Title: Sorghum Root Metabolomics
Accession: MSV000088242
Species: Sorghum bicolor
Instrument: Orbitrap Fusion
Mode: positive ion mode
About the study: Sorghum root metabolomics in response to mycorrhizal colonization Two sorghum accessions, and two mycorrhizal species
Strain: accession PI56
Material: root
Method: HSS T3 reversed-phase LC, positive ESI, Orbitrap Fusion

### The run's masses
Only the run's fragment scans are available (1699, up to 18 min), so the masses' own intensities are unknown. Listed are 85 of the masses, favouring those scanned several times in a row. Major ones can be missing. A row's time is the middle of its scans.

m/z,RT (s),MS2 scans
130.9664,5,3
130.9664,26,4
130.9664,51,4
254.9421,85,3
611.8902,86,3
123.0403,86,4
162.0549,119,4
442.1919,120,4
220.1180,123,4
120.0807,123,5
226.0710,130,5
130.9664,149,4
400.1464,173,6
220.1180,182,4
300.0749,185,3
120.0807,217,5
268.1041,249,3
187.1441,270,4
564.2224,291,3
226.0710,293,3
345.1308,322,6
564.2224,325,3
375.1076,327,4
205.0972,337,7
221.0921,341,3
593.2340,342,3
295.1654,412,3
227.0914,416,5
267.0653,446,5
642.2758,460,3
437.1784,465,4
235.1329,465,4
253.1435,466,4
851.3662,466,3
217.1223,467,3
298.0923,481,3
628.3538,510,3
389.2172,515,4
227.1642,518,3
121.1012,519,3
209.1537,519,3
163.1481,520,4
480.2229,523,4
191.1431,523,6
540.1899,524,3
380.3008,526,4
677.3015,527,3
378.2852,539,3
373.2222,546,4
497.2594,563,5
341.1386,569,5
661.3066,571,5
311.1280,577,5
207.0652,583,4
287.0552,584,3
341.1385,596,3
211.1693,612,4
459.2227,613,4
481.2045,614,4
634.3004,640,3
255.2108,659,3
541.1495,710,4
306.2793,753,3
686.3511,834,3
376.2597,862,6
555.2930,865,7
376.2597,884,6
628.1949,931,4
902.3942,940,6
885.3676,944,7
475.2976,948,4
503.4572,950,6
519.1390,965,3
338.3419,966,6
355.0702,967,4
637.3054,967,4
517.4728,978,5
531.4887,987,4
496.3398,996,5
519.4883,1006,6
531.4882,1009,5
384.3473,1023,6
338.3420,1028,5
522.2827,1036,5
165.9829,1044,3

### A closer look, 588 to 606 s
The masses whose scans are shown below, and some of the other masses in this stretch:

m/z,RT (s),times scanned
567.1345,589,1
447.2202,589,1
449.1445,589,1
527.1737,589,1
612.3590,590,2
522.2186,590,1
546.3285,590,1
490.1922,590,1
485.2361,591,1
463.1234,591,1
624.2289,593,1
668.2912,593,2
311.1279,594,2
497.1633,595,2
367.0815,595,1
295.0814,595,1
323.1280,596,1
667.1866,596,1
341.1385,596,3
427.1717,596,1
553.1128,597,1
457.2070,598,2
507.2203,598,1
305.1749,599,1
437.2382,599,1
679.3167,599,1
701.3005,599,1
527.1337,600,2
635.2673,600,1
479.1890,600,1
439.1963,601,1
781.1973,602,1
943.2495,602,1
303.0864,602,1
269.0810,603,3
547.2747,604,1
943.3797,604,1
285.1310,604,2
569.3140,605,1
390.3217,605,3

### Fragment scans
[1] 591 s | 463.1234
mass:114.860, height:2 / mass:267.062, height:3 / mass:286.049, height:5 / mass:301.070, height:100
Ion formula C22H23O11+; adduct and structure open. (p = 1.00).
Peak assignments:
  301.070: C16H13O6+

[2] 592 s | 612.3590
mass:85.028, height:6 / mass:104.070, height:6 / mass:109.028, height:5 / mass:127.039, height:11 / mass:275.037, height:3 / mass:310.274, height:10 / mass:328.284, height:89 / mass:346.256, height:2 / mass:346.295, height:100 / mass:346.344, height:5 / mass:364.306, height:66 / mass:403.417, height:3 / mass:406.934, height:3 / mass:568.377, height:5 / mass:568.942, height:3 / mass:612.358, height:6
C28H54NO13+; most likely C28H53NO13 as [M+H]+. No structure assigned. (p = 0.86).
Peak assignments:
  85.028: C4H5O2+
  104.070: C4H10NO2+
  109.028: C6H5O2+
  127.039: C6H7O3+
  328.284: C19H38NO3+
  364.306: C19H42NO5+
  612.358: C28H54NO13+ (precursor)

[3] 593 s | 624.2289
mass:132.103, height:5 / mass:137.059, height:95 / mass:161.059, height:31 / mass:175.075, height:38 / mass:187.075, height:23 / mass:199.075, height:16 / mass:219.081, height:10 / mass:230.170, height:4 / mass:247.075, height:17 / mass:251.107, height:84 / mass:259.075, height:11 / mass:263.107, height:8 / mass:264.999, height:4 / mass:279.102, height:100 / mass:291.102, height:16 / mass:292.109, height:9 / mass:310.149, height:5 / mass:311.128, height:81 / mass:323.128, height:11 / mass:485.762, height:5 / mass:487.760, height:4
C29H38NO14+; most likely C29H34O14 as [M+NH4]+. No structure assigned. (p = 0.91). Class: 2-arylbenzofuran flavonoids.
Structure candidates for C29H34O14 [M+NH4]+, most likely first:
  COc1cc(C2Oc3c(OC)cc(C=CCOC4OC(COC(=O)CC(=O)O)C(O)C(O)C4O)cc3C2CO)ccc1O (in silico): 10%
  none of these: 90%
Peak assignments:
  137.059: C8H9O2+
  161.059: C10H9O2+
  175.075: C11H11O2+
  187.075: C12H11O2+
  199.075: C13H11O2+
  247.075: C17H11O2+
  251.107: C17H15O2+
  259.075: C18H11O2+
  263.107: C18H15O2+
  279.102: C18H15O3+
  310.149: C12H24NO8+

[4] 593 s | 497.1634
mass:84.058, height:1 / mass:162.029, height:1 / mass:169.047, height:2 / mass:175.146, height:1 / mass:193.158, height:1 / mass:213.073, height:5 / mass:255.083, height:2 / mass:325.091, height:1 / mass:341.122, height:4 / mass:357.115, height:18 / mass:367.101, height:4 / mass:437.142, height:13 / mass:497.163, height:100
C21H30NaO12+; most likely C21H30O12 as [M+Na]+. No structure assigned. (p = 0.99).
Peak assignments:
  169.047: C6H10NaO4+
  193.158: C13H21O+
  213.073: C8H14NaO5+
  255.083: C10H16NaO6+
  325.091: C15H17O8+
  341.122: C16H21O8+
  357.115: C14H22NaO9+
  367.101: C17H19O9+
  437.142: C21H25O10+
  497.163: C21H30NaO12+ (precursor)

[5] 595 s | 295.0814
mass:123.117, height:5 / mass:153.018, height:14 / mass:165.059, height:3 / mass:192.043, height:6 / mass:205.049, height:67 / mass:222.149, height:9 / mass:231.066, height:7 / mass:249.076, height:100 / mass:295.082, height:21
C14H15O7+; most likely C14H14O7 as [M+H]+. No structure assigned. (p = 0.99). Class: Benzopyrans.
Structure candidates for C14H14O7 [M+H]+, most likely first:
  O=C(O)C(O)CCCc1cc(=O)c2c(O)cc(O)cc2o1 (in silico): 15%
  none of these: 85%
Peak assignments:
  153.018: C7H5O4+
  205.049: C11H9O4+ (C3H6O3 lost)
  249.076: C13H13O5+ (CH2O2 lost)
  295.082: C14H15O7+ (precursor)

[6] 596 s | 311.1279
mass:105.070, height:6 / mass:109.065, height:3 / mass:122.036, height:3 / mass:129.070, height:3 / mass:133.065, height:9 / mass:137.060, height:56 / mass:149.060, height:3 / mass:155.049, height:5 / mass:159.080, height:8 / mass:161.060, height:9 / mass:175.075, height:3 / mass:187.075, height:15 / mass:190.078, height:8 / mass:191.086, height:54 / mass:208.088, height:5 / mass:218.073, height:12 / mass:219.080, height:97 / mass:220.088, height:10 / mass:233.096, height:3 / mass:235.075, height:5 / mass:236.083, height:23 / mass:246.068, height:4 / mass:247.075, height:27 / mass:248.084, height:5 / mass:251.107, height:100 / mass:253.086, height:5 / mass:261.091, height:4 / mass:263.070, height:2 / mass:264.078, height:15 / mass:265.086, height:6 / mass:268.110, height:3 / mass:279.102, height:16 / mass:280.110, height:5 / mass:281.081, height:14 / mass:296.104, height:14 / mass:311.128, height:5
Ion formula C19H19O4+; adduct and structure open. (p = 1.00).
Peak assignments:
  105.070: C8H9+
  133.065: C9H9O+
  137.060: C8H9O2+
  155.049: C11H7O+
  159.080: C11H11O+
  161.060: C10H9O2+
  187.075: C12H11O2+
  191.086: C15H11+
  218.073: C16H10O+•
  219.080: C16H11O+ (C3H8O3 lost)
  235.075: C16H11O2+ (C3H8O2 lost)
  236.083: C16H12O2+•
  247.075: C17H11O2+
  251.107: C17H15O2+ (C2H4O2 lost)
  253.086: C16H13O3+ (C3H6O lost)
  261.091: C18H13O2+
  264.078: C17H12O3+•
  265.086: C17H13O3+ (C2H6O lost)
  311.128: C19H19O4+ (precursor)

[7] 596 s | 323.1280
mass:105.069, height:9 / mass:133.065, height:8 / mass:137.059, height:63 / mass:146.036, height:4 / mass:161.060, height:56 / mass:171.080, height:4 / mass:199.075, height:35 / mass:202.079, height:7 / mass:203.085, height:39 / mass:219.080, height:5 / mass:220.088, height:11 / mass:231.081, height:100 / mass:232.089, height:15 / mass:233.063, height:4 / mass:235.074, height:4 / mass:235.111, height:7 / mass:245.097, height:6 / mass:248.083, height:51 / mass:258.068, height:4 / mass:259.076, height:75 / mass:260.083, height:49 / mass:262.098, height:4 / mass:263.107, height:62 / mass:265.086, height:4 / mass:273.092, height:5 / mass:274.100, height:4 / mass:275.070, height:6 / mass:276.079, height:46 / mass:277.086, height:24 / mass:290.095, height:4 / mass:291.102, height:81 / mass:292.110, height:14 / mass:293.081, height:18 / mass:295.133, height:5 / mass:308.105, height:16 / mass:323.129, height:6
Ion formula C20H19O4+; adduct and structure open. (p = 1.00).
Peak assignments:
  105.069: C8H9+
  133.065: C9H9O+
  137.059: C8H9O2+
  161.060: C10H9O2+
  171.080: C12H11O+
  199.075: C13H11O2+
  203.085: C16H11+
  219.080: C16H11O+
  220.088: C16H12O+•
  231.081: C17H11O+ (C3H8O3 lost)
  232.089: C17H12O+•
  235.111: C17H15O+ (C3H4O3 lost)
  248.083: C17H12O2+•
  259.076: C18H11O2+
  275.070: C18H11O3+
  277.086: C18H13O3+ (C2H6O lost)
  295.133: C19H19O3+ (CO lost)
  323.129: C20H19O4+ (precursor)

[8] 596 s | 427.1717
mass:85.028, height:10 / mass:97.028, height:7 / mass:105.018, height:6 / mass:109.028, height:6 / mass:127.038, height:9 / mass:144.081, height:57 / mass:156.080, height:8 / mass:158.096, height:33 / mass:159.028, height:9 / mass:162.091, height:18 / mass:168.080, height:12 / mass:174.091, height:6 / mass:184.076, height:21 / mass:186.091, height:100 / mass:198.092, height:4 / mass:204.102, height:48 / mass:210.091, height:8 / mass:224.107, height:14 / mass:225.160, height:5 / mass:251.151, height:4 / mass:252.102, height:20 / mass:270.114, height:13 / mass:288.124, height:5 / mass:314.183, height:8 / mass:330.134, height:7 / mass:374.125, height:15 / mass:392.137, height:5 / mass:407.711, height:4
Small ions: 168.080 C12H10N+, 159.028 C6H7O5+, 158.096 C11H12N+, 156.080 C11H10N+, 144.081 C10H10N+, 127.038 C6H7O3+, 109.028 C6H5O2+, 105.018 C3H5O4+, 97.028 C5H5O2+, 85.028 C4H5O2+. No confident formula. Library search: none.

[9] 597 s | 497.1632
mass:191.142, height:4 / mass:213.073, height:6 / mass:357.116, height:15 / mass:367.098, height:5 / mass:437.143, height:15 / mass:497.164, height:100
C21H30NaO12+; most likely C21H30O12 as [M+Na]+. No structure assigned. A better scan would help confirm this. (p = 0.92).
Peak assignments:
  191.142: C13H19O+
  213.073: C8H14NaO5+
  367.098: C15H20NaO9+
  437.143: C21H25O10+
  497.164: C21H30NaO12+ (precursor)

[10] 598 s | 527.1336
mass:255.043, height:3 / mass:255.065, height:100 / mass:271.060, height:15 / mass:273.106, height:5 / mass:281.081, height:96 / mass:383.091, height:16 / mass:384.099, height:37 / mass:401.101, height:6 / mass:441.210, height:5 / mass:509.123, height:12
C30H23O9+; most likely C30H22O9 as [M+H]+. No structure assigned. (p = 0.73).
Peak assignments:
  255.065: C15H11O4+
  281.081: C17H13O4+
  401.101: C24H17O6+

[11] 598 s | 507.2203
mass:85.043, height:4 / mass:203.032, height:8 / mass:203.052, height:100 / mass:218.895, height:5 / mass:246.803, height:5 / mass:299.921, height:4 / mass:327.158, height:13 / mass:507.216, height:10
Best ion formula, uncertain: C24H36NaO10+. (p = 0.74).
Peak assignments:
  203.032: C9H8NaO4+
  203.052: C6H12NaO6+
  507.216: C24H36NaO10+ (precursor)

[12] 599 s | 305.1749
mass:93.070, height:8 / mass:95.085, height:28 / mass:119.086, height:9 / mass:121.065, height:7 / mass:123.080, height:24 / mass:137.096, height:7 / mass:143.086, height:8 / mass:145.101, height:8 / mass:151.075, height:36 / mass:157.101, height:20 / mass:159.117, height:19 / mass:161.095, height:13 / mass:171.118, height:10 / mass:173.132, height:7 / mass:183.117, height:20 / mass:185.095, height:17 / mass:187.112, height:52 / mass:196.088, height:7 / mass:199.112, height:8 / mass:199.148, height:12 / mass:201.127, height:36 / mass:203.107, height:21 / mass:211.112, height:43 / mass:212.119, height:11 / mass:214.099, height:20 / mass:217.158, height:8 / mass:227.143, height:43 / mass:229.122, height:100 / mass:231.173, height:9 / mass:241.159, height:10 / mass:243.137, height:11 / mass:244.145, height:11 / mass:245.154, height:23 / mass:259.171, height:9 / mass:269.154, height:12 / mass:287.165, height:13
Ion formula C18H25O4+; adduct and structure open. (p = 1.00).
Peak assignments:
  93.070: C7H9+
  95.085: C7H11+
  119.086: C9H11+
  121.065: C8H9O+
  123.080: C8H11O+
  137.096: C9H13O+
  143.086: C11H11+
  145.101: C11H13+
  151.075: C9H11O2+
  157.101: C12H13+
  159.117: C12H15+
  161.095: C11H13O+
  173.132: C13H17+
  183.117: C14H15+
  185.095: C13H13O+
  187.112: C13H15O+
  199.112: C14H15O+
  199.148: C15H19+
  201.127: C14H17O+
  203.107: C13H15O2+
  211.112: C15H15O+
  212.119: C15H16O+•
  214.099: C14H14O2+•
  217.158: C15H21O+ (C3H4O3 lost)
  227.143: C16H19O+ (C2H6O3 lost)
  229.122: C15H17O2+ (C3H8O2 lost)
  231.173: C16H23O+ (C2H2O3 lost)
  241.159: C17H21O+ (CH2O2 + H2O lost)
  243.137: C16H19O2+ (C2H6O2 lost)
  244.145: C16H20O2+•

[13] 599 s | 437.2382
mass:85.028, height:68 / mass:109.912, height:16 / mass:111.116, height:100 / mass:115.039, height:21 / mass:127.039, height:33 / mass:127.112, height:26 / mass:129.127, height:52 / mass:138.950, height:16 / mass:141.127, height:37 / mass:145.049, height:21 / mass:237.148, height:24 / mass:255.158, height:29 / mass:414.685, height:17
Best ion formula, uncertain: C20H37O10+. (p = 0.77).
Peak assignments:
  85.028: C4H5O2+
  111.116: C8H15+
  115.039: C5H7O3+
  127.039: C6H7O3+
  127.112: C8H15O+
  129.127: C8H17O+
  141.127: C9H17O+
  145.049: C6H9O4+
  237.148: C14H21O3+
  255.158: C14H23O4+

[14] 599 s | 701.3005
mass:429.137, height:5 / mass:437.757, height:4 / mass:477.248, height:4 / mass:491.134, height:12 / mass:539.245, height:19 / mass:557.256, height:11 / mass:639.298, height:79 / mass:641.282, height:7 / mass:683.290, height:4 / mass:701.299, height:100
C31H50NaO16+; most likely C31H50O16 as [M+Na]+. No structure assigned. This ion alone may not settle the call. (p = 0.83).
Peak assignments:
  477.248: C26H37O8+
  491.134: C18H28NaO14+
  539.245: C25H40NaO11+
  639.298: C30H48NaO13+ (CH2O3 lost)
  701.299: C31H50NaO16+ (precursor)

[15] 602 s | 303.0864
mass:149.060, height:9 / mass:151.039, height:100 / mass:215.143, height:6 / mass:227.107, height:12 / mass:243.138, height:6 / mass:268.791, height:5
C16H15O6+; most likely C16H14O6 as [M+H]+. No structure assigned. (p = 0.80).
Peak assignments:
  149.060: C9H9O2+
  151.039: C8H7O3+

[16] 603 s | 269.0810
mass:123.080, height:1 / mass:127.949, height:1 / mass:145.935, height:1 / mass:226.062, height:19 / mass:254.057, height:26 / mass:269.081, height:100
C16H13O4+; most likely C16H12O4 as [M+H]+. No structure assigned. (p = 0.89). Class: Flavonoids.
Structure candidates for C16H12O4 [M+H]+, most likely first:
  Trigraecum, COc1cc2c(=O)cc(-c3ccccc3)oc2cc1O: 6%
  4'-Hydroxy-3'-Methoxyflavone, COc1cc(-c2cc(=O)c3ccccc3o2)ccc1O: 5%
  Tectochrysin, COc1cc(O)c2c(=O)cc(-c3ccccc3)oc2c1: 3%
  none of these: 86%
Peak assignments:
  226.062: C14H10O3+•
  254.057: C15H10O4+•
  269.081: C16H13O4+ (precursor)

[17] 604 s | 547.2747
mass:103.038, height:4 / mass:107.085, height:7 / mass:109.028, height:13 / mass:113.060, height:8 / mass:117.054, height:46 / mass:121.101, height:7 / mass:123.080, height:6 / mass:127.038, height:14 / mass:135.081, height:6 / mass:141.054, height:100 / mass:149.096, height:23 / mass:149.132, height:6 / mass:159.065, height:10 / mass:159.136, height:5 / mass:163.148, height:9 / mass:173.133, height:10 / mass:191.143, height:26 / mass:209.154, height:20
Ion formula C26H43O12+; adduct and structure open. (p = 1.00). Class: Saccharolipids.
Peak assignments:
  103.038: C4H7O3+
  107.085: C8H11+
  109.028: C6H5O2+
  113.060: C6H9O2+
  117.054: C5H9O3+
  121.101: C9H13+
  123.080: C8H11O+
  127.038: C6H7O3+
  135.081: C9H11O+
  141.054: C7H9O3+
  149.096: C10H13O+
  149.132: C11H17+
  159.065: C7H11O4+
  163.148: C12H19+
  173.133: C13H17+
  191.143: C13H19O+
  209.154: C13H21O2+

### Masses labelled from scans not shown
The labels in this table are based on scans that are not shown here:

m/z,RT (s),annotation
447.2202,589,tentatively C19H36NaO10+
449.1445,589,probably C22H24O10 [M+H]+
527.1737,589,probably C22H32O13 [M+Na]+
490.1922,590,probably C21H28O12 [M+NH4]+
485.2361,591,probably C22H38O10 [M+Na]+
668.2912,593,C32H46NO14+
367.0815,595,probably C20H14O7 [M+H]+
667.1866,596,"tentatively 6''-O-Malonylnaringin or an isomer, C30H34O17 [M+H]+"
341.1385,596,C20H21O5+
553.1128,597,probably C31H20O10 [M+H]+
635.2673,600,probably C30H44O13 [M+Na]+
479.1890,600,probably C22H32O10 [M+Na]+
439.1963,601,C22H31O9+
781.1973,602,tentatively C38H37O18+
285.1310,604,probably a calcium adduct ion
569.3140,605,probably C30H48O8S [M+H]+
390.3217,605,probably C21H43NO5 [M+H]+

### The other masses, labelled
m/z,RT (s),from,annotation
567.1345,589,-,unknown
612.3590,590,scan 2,probably C28H53NO13 [M+H]+
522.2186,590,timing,probably [M+NH4]+ of the molecule that gives 527.1737 (C22H32O13)
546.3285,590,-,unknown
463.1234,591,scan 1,C22H23O11+
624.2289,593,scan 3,probably C29H34O14 [M+NH4]+
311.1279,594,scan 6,C19H19O4+
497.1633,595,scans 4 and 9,probably C21H30O12 [M+Na]+
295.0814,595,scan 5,probably C14H14O7 [M+H]+
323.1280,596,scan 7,C20H19O4+
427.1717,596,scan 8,unknown
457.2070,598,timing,probably [M+H]+ of the molecule that gives 479.1890 (C22H32O10)
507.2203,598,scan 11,tentatively C24H36NaO10+
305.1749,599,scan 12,C18H25O4+
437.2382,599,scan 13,tentatively C20H37O10+
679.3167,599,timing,probably [M+H]+ of the molecule that gives 701.3005 (C31H50O16)
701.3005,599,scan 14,probably C31H50O16 [M+Na]+
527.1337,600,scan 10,probably C30H22O9 [M+H]+
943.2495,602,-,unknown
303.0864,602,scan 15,probably C16H14O6 [M+H]+
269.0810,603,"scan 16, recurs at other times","probably C16H12O4 [M+H]+ (perhaps background, or a peak's tail)"
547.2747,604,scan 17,C26H43O12+
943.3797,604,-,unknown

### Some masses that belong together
- At 589 s, 2 masses probably come from one molecule, C22H32O13: 527.1737 [M+Na]+ and 522.2186 [M+NH4]+.
- At 599 s, 2 masses probably come from one molecule, C31H50O16: 701.3005 [M+Na]+ and 679.3167 [M+H]+.
- At 600 s, 2 masses probably come from one molecule, C22H32O10: 479.1890 [M+Na]+ and 457.2070 [M+H]+.